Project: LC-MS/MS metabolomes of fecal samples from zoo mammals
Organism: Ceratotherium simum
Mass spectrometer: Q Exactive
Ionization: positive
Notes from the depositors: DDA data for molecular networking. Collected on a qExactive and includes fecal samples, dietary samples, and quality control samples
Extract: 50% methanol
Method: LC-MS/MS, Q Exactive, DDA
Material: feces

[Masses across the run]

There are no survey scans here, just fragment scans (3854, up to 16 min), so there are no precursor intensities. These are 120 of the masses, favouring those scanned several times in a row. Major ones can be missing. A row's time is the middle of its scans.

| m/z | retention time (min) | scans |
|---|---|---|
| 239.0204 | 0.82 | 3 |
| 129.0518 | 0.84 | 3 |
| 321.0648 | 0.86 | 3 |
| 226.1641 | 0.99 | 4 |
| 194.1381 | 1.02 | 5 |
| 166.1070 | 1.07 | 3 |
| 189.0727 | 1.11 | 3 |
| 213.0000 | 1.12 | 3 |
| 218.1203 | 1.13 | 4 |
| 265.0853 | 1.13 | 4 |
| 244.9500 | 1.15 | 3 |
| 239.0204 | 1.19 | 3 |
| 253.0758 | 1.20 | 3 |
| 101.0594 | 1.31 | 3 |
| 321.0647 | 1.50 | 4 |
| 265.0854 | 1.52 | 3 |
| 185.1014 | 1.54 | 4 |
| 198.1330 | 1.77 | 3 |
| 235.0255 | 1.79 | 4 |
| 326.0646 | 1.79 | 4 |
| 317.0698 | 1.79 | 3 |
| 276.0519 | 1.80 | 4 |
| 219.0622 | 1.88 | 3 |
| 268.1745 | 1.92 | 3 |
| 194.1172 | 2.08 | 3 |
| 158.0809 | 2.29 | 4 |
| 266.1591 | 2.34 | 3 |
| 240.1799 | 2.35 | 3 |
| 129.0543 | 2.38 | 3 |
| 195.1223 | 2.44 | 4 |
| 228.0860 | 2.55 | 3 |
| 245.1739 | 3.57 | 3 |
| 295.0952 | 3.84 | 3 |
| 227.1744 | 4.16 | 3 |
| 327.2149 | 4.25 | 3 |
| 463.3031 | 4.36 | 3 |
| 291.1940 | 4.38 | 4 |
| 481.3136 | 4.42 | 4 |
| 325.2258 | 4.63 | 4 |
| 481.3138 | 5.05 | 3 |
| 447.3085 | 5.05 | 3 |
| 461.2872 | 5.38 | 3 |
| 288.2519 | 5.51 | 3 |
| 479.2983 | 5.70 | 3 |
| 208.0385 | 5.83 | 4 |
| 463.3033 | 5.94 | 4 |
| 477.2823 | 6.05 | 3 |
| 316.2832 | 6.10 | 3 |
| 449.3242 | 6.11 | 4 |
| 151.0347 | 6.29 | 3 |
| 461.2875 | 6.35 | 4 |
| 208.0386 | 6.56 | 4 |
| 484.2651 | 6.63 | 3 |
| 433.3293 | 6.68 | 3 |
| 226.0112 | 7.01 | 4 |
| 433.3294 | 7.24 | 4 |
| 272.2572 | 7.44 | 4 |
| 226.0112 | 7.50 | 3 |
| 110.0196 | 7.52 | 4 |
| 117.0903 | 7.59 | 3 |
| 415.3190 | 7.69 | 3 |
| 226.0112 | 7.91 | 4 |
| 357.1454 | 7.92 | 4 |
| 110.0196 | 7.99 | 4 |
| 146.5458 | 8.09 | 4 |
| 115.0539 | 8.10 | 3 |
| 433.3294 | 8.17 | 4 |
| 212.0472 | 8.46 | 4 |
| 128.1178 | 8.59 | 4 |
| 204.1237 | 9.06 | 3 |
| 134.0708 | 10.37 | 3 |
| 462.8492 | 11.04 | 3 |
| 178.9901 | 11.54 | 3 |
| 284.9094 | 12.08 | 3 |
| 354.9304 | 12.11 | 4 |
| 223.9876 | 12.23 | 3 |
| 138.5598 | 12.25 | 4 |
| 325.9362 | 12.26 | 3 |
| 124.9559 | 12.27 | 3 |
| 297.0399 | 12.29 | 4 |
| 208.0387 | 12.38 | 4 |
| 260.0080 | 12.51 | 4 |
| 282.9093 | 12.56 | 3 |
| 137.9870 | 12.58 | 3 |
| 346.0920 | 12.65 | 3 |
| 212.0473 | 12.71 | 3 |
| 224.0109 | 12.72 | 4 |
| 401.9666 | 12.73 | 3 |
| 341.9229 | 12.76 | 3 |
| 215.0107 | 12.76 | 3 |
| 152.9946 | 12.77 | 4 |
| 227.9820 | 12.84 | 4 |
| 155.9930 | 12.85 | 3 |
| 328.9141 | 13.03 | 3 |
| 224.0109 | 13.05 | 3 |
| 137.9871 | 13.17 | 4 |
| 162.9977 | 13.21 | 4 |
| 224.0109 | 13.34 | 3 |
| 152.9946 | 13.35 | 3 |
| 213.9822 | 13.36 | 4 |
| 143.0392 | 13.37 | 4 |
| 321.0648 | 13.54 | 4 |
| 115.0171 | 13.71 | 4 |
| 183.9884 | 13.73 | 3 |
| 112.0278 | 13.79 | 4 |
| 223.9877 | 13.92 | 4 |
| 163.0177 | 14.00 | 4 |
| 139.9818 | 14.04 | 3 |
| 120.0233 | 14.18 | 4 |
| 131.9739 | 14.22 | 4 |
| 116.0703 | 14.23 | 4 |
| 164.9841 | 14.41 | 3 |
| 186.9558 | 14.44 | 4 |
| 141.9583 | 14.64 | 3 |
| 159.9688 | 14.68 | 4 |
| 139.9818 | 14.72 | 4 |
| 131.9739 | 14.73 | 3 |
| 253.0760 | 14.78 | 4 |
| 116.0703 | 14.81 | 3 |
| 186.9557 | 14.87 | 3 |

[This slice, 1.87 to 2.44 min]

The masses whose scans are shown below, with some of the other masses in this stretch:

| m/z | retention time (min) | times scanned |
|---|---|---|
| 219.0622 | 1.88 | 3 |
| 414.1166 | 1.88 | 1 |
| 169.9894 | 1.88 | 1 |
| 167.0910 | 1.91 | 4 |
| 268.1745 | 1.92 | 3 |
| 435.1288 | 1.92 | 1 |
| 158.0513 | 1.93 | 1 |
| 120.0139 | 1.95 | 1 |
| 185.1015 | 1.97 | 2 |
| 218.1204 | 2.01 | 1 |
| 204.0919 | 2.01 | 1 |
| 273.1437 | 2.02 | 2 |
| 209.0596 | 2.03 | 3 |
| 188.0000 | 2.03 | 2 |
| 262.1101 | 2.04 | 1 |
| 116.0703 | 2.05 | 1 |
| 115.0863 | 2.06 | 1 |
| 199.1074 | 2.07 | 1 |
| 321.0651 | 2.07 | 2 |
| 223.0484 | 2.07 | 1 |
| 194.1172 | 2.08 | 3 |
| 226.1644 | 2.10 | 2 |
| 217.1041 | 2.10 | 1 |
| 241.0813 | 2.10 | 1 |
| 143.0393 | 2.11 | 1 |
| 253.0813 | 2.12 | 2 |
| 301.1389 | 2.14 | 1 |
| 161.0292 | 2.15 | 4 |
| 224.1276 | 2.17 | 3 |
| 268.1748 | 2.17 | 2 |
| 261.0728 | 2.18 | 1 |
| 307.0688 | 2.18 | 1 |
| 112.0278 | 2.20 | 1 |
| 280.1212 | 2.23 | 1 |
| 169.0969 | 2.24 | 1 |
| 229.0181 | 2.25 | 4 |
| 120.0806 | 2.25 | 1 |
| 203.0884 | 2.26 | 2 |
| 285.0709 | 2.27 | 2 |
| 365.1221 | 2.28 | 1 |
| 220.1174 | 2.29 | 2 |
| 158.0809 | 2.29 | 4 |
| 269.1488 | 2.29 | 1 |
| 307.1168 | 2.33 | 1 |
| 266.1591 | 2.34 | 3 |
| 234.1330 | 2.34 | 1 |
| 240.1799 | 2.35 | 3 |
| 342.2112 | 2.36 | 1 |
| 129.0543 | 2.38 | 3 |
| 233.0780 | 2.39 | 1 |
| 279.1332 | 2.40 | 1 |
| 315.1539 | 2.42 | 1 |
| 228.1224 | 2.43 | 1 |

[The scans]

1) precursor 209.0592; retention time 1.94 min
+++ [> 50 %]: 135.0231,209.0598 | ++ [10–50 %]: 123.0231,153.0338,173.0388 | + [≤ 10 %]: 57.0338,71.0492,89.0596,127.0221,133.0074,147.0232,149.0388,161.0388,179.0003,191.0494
Precursor ion composition C14H9O2+; no structure assigned.

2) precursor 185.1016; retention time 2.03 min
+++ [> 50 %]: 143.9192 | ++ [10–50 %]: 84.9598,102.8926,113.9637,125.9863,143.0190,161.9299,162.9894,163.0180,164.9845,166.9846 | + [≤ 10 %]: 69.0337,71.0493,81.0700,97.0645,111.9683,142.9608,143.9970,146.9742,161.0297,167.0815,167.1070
Best ion formula, uncertain: C6H17O6+. This ion alone may not settle the call. Much of the strong signal is not assigned to this ion.

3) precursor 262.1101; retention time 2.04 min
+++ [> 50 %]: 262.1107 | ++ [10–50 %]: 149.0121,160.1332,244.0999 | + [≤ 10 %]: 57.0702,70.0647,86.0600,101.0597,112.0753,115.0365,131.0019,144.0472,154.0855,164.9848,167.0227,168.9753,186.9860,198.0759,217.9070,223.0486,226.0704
Best ion formula, uncertain: C11H20NO4S+. This scan alone may not settle the call.

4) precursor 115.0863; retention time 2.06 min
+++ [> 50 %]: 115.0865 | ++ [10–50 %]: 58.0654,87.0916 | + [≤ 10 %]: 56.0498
Assigned product ions: 87.0916 C4H11N2+, 58.0654 C3H8N+, 56.0498 C3H6N+. [M+H]+ of C5H10N2O; best candidate, uncertain: 1,3-Dimethyl-2-imidazolidinone, CN1CCN(C)C1=O.
Chance of each structure for C5H10N2O [M+H]+:
0.68 1,3-Dimethyl-2-imidazolidinone, CN1CCN(C)C1=O
0.07 1-methylpiperazin-2-one, CN1CCNCC1=O
0.25 other

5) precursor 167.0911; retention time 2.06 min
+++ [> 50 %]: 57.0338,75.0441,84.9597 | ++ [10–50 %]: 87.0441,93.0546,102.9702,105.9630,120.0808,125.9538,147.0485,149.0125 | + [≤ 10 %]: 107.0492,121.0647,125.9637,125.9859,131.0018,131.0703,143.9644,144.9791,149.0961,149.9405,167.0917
Fragments with one fitting formula: 93.0546 C3H9O3+, 75.0441 C3H7O2+.

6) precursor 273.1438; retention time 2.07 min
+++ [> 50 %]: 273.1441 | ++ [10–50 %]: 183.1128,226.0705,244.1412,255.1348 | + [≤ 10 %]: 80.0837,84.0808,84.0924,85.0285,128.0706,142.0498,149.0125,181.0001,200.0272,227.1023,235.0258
Likely formula C12H20N2O5 ([M+H]+, ion C12H21N2O5+). This scan alone may not settle the call.

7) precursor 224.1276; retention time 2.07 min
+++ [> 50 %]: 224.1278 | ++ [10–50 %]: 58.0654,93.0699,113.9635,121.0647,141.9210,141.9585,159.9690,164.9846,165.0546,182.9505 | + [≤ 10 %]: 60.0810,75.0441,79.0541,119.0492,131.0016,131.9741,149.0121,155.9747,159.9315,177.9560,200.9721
Best ion formula, uncertain: C12H18NO3+. This scan alone may not settle the call.

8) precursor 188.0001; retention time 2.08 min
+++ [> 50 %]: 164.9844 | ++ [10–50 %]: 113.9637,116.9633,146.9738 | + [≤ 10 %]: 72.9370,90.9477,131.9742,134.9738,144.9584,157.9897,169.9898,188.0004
Reads as inorganic or metal-containing ion.

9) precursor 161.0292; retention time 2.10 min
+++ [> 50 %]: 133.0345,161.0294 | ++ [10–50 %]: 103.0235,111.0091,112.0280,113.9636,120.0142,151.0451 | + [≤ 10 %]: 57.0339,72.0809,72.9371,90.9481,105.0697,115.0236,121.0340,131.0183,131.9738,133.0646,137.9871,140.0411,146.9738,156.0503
Precursor loses CO to 133.0345.

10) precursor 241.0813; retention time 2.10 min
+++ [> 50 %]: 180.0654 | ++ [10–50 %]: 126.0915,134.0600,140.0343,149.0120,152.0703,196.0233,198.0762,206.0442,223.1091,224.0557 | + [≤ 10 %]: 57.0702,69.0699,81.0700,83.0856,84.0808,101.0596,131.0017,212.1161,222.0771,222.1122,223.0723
Fragment formulas: 198.0762 C9H12NO4+, 180.0654 C9H10NO3+, 152.0703 C8H10NO2+. Composition C10H13N2O5+; not identified further.

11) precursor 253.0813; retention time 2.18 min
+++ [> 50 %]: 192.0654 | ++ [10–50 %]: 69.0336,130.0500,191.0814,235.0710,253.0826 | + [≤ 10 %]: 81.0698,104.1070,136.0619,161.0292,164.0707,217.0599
Assigned ions: 235.0710 C11H11N2O4+, 192.0654 C10H10NO3+, 191.0814 C10H11N2O2+, 130.0500 C5H8NO3+, 81.0698 C6H9+, 69.0336 C4H5O+. Best ion formula, uncertain: C11H13N2O5+.

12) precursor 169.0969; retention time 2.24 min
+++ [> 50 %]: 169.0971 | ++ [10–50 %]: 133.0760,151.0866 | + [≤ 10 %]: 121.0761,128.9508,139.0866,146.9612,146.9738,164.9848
Assigned product ions: 151.0866 C8H11N2O+, 139.0866 C7H11N2O+, 133.0760 C8H9N2+. Likely formula C8H12N2O2 ([M+H]+, ion C8H13N2O2+).
Chance of each structure for C8H12N2O2 [M+H]+:
0.34 2-[5-(2-hydroxyethyl)pyrazin-2-yl]ethanol, OCCc1cnc(CCO)cn1
0.25 2-[3-(2-hydroxyethyl)pyrazin-2-yl]ethanol, OCCc1nccnc1CCO
0.41 other

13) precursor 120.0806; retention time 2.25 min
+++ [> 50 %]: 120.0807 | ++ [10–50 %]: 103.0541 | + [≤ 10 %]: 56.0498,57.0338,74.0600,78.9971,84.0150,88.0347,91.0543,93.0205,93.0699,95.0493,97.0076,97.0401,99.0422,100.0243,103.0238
Assigned ions: 103.0541 C8H7+, 93.0699 C7H9+, 91.0543 C7H7+. Composition C8H10N+; not identified further.

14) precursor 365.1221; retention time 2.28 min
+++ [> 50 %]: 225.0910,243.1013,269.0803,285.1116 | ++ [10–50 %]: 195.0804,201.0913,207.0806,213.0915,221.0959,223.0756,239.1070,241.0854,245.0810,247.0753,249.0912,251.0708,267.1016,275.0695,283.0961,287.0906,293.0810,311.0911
Peaks explained: 285.1116 C17H17O4+, 269.0803 C16H13O4+, 243.1013 C15H15O3+, 225.0910 C15H13O2+. Best ion formula, uncertain: C18H21O8+.

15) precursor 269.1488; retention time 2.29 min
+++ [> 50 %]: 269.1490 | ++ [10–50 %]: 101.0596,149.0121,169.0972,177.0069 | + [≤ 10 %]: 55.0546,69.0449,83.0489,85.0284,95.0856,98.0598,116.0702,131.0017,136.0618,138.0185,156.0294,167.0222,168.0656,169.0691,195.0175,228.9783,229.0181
Fragments with one fitting formula: 169.0972 C8H13N2O2+, 168.0656 C8H10NO3+, 136.0618 C5H6N5+, 101.0596 C5H9O2+, 69.0449 C3H5N2+. Often a marker: 136.0618 (protonated adenine); isomers are possible.

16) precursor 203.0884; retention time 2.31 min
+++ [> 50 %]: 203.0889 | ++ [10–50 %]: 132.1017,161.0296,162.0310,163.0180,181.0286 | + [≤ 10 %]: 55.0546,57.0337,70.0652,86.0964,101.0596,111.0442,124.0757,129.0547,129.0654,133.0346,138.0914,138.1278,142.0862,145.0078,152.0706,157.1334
Fragments with one fitting formula: 138.0914 C8H12NO+, 129.0654 C5H9N2O2+, 129.0547 C6H9O3+, 124.0757 C7H10NO+.

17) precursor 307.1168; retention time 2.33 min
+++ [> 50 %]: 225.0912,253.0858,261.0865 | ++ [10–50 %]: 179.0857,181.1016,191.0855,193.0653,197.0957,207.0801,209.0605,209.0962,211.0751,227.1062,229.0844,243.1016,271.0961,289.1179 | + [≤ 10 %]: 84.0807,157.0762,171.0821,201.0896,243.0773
Precursor loses 2 H2O to 271.0961, 3 H2O to 253.0858, CH2O2 + H2O to 243.1016. Fragments with one fitting formula: 157.0762 C10H9N2+, 84.0807 C5H10N+.

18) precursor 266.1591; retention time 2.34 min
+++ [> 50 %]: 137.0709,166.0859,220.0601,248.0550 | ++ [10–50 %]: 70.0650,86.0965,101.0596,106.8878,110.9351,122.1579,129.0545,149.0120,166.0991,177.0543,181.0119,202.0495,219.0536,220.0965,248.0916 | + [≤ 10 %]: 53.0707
Precursor loses C6H12O6 to 86.0965. Fragments with one fitting formula: 101.0596 C5H9O2+, 86.0965 C5H12N+, 70.0650 C4H8N+.

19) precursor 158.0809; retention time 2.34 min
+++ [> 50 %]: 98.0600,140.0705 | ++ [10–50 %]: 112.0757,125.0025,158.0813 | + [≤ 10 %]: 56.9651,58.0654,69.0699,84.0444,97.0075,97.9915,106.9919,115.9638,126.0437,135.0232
Assigned ions: 140.0705 C7H10NO2+, 112.0757 C6H10NO+, 98.0600 C5H8NO+, 58.0654 C3H8N+. Likely formula C7H11NO3 ([M+H]+, ion C7H12NO3+).

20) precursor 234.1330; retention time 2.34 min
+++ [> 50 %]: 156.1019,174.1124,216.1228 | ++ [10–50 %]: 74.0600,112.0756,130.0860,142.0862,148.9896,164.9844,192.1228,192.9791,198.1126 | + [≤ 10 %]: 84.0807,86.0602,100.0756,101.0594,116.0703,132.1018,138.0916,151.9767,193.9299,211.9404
Fragment formulas: 216.1228 C10H18NO4+, 192.1228 C8H18NO4+, 174.1124 C8H16NO3+, 156.1019 C8H14NO2+. Likely formula C10H19NO5 ([M+H]+, ion C10H20NO5+).

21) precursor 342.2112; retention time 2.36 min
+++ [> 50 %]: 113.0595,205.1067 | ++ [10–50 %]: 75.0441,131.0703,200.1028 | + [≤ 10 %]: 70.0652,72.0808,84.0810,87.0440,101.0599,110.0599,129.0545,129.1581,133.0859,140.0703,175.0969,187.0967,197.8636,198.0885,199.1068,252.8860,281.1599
Peaks explained: 175.0969 C8H15O4+, 133.0859 C6H13O3+, 131.0703 C6H11O3+, 129.0545 C6H9O3+, 113.0595 C6H9O2+, 75.0441 C3H7O2+. Likely formula C14H28O8 ([M+NH4]+, ion C14H32NO8+).

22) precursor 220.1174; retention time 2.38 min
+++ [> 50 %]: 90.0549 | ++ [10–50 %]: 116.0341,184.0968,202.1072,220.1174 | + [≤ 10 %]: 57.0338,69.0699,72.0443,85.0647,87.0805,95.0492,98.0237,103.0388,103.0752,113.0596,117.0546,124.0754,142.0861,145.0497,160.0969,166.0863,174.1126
Losses: H2O (water) to 202.1072, H4O2 (two waters) to 184.0968. Neutral formula C9H17NO5 ([M+H]+); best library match pantothenic acid, SMILES CC(C)(CO)C(O)C(=O)NCCC(=O)O.

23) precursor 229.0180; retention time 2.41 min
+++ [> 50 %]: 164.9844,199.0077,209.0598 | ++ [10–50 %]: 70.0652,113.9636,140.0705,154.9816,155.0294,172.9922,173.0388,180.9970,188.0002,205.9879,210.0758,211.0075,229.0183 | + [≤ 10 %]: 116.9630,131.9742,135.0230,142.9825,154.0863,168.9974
Probably not a sample metabolite as such: iron adduct ion, FeC5H17O4S+. This scan alone may not settle the call.

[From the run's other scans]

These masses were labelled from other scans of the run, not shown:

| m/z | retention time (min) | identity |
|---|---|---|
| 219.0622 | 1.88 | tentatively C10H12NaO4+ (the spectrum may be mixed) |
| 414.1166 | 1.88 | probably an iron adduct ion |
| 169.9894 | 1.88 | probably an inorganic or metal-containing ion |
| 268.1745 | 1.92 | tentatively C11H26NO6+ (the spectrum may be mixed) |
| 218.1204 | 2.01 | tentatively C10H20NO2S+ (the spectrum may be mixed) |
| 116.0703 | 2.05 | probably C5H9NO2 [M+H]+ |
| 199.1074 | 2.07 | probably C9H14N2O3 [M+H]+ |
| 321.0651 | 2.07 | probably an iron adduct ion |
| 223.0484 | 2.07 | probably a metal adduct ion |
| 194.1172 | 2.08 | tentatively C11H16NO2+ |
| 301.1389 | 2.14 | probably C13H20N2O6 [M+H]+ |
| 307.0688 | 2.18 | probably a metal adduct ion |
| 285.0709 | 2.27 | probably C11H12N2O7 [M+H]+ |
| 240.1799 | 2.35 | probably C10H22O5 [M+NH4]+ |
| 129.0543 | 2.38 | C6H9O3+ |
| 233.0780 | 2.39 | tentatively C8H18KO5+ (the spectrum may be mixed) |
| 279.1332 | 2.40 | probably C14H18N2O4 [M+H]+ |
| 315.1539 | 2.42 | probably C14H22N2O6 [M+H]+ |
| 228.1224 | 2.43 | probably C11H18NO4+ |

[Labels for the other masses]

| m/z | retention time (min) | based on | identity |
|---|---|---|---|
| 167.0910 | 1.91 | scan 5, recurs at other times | unlabelled (perhaps background, or a peak's tail) |
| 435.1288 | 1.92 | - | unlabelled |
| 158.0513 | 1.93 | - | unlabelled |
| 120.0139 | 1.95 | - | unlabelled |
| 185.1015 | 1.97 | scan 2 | tentatively C6H17O6+ (the spectrum may be mixed) |
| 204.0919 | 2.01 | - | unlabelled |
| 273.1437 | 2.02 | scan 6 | probably C12H20N2O5 [M+H]+ |
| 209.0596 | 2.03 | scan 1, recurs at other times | C14H9O2+ (perhaps background, or a peak's tail) |
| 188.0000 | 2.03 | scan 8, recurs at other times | probably an inorganic or metal-containing ion (perhaps background, or a peak's tail) |
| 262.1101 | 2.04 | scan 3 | tentatively C11H20NO4S+ |
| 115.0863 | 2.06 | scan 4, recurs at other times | tentatively 1,3-Dimethyl-2-imidazolidinone, C5H10N2O [M+H]+ (perhaps background, or a peak's tail) |
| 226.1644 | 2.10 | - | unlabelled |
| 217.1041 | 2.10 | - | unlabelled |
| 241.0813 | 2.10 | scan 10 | C10H13N2O5+ |
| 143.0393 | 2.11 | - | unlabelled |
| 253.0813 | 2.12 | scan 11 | tentatively C11H13N2O5+ |
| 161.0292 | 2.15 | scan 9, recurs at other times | unlabelled (perhaps background, or a peak's tail) |
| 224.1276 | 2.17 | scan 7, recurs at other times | tentatively C12H18NO3+ (perhaps background, or a peak's tail) |
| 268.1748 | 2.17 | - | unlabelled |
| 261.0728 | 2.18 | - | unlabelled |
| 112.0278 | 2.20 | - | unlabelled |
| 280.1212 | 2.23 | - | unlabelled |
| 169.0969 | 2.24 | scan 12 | probably C8H12N2O2 [M+H]+ |
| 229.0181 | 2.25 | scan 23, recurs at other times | probably an iron adduct ion (perhaps background, or a peak's tail) |
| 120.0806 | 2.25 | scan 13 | C8H10N+ |
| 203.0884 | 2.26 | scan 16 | unlabelled |
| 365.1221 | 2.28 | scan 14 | tentatively C18H21O8+ |
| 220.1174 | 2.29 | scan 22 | putatively pantothenic acid, C9H17NO5 [M+H]+ |
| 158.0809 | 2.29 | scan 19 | probably C7H11NO3 [M+H]+ |
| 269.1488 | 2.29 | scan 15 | unlabelled |
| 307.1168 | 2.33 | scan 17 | unlabelled |
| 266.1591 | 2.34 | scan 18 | unlabelled |
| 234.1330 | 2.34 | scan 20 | probably C10H19NO5 [M+H]+ |
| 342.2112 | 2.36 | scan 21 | probably C14H28O8 [M+NH4]+ |